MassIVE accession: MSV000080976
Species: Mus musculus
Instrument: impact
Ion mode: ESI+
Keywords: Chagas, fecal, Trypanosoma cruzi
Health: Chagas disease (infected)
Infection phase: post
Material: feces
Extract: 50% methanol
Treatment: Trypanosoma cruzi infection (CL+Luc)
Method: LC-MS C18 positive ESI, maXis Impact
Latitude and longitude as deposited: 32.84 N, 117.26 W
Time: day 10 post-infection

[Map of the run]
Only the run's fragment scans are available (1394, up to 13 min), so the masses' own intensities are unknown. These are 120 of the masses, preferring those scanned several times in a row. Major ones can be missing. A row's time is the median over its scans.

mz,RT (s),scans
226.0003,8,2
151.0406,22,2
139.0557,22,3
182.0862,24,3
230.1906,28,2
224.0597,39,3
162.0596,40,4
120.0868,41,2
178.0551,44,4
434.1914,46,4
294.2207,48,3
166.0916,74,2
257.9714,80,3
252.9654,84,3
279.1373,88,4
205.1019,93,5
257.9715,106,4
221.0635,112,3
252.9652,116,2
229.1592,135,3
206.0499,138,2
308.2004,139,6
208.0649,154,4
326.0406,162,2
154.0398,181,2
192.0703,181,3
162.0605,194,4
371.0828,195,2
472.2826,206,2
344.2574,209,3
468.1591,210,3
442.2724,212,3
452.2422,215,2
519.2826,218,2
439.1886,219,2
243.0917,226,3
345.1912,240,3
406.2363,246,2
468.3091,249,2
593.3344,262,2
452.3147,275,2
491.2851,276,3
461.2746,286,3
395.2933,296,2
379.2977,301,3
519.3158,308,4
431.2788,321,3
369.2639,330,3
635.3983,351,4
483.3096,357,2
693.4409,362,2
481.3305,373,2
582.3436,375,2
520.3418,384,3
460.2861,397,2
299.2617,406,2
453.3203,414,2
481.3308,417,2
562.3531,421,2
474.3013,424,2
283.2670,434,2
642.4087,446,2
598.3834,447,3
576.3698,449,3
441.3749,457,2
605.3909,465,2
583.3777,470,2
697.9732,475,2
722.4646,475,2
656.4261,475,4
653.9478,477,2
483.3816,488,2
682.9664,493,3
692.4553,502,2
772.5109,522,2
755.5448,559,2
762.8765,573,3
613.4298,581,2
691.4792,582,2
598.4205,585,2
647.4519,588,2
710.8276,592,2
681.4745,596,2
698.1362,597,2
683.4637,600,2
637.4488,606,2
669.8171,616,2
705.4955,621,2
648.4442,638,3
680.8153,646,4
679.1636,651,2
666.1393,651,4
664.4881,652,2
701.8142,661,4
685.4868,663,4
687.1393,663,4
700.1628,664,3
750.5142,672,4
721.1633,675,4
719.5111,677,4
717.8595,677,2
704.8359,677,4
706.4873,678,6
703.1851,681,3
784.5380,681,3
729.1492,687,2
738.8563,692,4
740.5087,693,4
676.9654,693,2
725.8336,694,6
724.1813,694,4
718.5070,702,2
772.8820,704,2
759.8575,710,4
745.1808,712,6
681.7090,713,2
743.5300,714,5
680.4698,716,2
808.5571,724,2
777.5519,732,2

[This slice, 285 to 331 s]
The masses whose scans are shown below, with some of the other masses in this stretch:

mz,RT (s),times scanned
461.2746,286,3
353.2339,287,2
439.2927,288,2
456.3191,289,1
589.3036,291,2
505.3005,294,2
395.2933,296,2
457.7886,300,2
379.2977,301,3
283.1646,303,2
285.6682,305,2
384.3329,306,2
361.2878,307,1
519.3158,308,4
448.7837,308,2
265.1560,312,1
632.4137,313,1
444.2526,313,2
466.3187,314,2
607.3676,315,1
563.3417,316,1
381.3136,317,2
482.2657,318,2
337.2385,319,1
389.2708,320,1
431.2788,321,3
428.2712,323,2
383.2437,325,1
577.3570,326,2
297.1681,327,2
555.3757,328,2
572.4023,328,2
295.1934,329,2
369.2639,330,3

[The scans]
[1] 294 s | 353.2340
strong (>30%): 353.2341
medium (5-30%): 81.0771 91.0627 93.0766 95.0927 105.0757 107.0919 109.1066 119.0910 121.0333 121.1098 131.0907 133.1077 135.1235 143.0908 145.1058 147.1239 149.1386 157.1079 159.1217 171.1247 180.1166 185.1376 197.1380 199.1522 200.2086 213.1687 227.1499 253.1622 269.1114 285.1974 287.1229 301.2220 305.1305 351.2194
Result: Tentative composition C20H33O5+.

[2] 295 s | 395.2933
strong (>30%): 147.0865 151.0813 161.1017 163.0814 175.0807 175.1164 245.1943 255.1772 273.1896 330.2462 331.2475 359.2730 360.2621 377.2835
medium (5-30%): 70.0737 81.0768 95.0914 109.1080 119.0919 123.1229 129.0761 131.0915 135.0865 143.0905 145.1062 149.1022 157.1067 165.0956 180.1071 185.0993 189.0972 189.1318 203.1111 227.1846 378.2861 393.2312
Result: Composition C22H39N2O4+; not identified further. This scan alone may not settle the call. Much of the strong signal is not assigned to this ion.

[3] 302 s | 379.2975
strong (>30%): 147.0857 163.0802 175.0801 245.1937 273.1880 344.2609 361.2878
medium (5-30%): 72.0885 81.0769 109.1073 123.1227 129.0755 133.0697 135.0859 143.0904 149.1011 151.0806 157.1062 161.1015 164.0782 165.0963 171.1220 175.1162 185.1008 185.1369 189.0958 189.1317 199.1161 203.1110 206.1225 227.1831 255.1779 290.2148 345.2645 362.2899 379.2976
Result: Tentative composition C22H39N2O3+. This scan alone may not settle the call. Much of the strong signal is not assigned to this ion.

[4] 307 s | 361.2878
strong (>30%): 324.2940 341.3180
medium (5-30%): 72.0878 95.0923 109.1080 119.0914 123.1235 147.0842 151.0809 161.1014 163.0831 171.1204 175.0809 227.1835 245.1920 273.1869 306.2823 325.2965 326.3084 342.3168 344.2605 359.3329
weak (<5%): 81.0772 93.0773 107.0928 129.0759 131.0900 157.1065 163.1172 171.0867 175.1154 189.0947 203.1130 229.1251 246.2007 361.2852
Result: Composition C22H37N2O2+; not identified further. This scan alone may not settle the call. Much of the strong signal is not assigned to this ion.

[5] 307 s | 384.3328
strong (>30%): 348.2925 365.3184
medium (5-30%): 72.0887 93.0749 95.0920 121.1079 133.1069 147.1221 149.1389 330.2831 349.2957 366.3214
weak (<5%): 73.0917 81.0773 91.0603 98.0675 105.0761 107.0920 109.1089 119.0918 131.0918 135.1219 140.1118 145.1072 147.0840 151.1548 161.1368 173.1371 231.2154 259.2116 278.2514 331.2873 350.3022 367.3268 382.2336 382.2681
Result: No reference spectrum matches. No formula scored well.

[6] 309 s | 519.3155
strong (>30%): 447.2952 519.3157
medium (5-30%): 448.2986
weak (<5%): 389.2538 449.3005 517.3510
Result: Likely formula C24H48O10 ([M+Na]+, ion C24H48NaO10+). Class: Carboxylic acids and derivatives.
Structure candidates for C24H48O10 [M+Na]+, most likely first: 0.22 CC(O)COC(C)COC(C)COC(C)COC(C)COC(C)COC(C)COCCC(=O)O; 0.04 CC(O)COC(C)COC(C)COC(C)COC(C)COC(C)COC(C)COC(C)C(=O)O (in silico); 0.03 CCCCCCCOCCOCCOCCOCCOCCOCCOCCOCCC(=O)O; 0.03 CC(CO)OCC(C)OCC(C)OCC(C)OCC(C)OCC(C)OCC(C)OCCC(=O)O (in silico); 0.68 none of these

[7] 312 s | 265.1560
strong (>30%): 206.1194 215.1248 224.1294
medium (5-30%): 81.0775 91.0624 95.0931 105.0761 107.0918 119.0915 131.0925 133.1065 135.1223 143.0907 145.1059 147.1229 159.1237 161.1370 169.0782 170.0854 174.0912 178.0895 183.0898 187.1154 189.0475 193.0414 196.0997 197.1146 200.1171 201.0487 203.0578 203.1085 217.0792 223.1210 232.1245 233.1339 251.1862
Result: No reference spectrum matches. No formula scored well. Losses from the precursor: C3H9NO2 to 174.0912. Low-mass fragments fit 159.1237 C6H15N4O+.

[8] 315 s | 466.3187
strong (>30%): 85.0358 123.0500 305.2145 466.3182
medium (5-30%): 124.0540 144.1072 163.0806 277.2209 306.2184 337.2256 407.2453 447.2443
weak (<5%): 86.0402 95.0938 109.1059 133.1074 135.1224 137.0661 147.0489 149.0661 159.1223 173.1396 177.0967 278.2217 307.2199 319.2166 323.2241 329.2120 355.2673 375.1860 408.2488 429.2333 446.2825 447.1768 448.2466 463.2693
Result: Composition C26H44NO6+; not identified further.

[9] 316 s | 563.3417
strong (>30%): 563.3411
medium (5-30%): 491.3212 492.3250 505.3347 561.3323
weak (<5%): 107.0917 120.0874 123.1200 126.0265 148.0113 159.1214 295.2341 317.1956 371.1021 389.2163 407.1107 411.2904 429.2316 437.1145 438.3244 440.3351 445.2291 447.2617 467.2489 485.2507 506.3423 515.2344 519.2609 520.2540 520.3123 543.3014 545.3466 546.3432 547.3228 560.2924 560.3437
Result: Tentative composition C27H51N2O8S+. This scan alone may not settle the call.
Peak assignments: 159.1214 C9H19S+; 317.1956 C16H29O6+; 445.2291 C22H37O7S+ loss of C5H14N2O; 447.2617 C26H39O4S+; 491.3212 C24H47N2O6S+ loss of C3H4O2; 505.3347 C25H49N2O6S+ loss of C2H2O2; 563.3411 C27H51N2O8S+ (precursor)

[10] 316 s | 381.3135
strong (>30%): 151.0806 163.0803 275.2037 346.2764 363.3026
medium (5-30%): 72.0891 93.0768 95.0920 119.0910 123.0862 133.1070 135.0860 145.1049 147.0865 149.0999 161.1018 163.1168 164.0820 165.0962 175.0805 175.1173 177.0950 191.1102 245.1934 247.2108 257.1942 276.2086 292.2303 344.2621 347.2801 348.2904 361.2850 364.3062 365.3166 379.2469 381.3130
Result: Tentative composition C22H41N2O3+. This scan alone may not settle the call. Much of the strong signal is not assigned to this ion.

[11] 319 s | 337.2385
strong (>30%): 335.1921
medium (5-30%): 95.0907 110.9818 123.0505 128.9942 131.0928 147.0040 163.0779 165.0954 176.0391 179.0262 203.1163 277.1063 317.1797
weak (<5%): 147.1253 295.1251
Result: Tentative composition C20H33O4+. The call may need more than this one scan. Much of the strong signal is not assigned to this ion.

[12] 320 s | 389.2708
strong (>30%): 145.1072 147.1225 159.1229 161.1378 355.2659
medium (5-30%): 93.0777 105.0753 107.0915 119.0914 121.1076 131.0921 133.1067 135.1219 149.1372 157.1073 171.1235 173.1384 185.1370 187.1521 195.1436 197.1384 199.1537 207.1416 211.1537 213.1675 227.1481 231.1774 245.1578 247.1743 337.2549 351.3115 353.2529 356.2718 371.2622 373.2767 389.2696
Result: Composition C24H37O4+; not identified further. This scan alone may not settle the call. Much of the strong signal is not assigned to this ion.

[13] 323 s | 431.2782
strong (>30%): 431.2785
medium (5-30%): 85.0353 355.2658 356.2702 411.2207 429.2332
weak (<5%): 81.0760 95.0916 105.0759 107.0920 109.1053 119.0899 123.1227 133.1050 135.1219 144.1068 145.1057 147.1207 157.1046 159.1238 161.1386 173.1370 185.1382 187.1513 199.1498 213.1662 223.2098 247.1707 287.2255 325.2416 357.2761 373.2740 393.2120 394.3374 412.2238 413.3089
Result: Composition C24H40NaO5+; not identified further.

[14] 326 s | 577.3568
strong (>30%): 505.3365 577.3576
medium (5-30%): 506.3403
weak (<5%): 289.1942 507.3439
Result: Likely formula C27H54O11 ([M+Na]+, ion C27H54NaO11+). Another ion of the same compound would help confirm this.

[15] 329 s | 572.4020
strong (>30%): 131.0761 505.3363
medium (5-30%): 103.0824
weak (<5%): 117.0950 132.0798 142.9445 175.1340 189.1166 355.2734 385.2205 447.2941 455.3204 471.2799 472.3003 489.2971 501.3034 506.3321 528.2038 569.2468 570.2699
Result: Comes out with scan 14, and together they fit one molecule, C27H54O11, as [M+Na]+ there and [M+NH4]+ here. That would make the ion C27H58NO11+.
Structure candidates for C27H54O11 [M+NH4]+, most likely first: 0.19 CC(O)COC(C)COC(C)COC(C)COC(C)COC(C)COC(C)COC(C)COC(C)C(=O)O (in silico); 0.06 CC(O)COC(C)COC(C)COC(C)C(=O)OC(C)COC(C)COC(C)COC(C)COC(C)CO; 0.03 CC(O)COC(C)COC(C)COC(C)COC(C)COC(C)COC(C)COC(C)COCCC(=O)O; 0.72 none of these
Peak assignments: 505.3363 C26H49O9+

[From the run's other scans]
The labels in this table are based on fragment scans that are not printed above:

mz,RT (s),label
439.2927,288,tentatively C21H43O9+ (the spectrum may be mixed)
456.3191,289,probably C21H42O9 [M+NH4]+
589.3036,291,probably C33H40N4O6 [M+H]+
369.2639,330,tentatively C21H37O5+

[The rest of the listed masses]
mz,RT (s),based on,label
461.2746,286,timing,probably [M+Na]+ of the molecule that gives 456.3191 (C21H42O9)
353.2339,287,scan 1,tentatively C20H33O5+
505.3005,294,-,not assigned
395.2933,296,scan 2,probably C22H39N2O4+ (the spectrum may be mixed)
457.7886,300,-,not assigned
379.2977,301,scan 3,tentatively C22H39N2O3+ (the spectrum may be mixed)
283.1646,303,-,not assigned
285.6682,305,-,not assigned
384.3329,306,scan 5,not assigned
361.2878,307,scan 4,probably C22H37N2O2+ (the spectrum may be mixed)
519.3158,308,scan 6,probably C24H48O10 [M+Na]+
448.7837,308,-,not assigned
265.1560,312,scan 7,not assigned
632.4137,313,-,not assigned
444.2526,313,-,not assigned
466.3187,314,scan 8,probably C26H44NO6+
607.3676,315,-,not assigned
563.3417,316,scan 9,tentatively C27H51N2O8S+
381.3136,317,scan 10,tentatively C22H41N2O3+ (the spectrum may be mixed)
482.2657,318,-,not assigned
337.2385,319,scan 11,tentatively C20H33O4+ (the spectrum may be mixed)
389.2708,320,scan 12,probably C24H37O4+ (the spectrum may be mixed)
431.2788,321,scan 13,probably C24H40NaO5+
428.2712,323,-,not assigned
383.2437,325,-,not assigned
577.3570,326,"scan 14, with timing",probably [M+Na]+ of the molecule that gives 572.4023 (C27H54O11)
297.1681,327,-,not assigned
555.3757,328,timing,probably [M+H]+ of the molecule that gives 572.4023 (C27H54O11)
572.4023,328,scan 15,probably C27H54O11 [M+NH4]+
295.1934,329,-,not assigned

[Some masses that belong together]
- At 289 s, 2 masses probably come from one molecule, C21H42O9: 456.3191 [M+NH4]+ and 461.2746 [M+Na]+.
- At 328 s, 3 masses probably come from one molecule, C27H54O11: 572.4023 [M+NH4]+, 555.3757 [M+H]+ and 577.3570 [M+Na]+.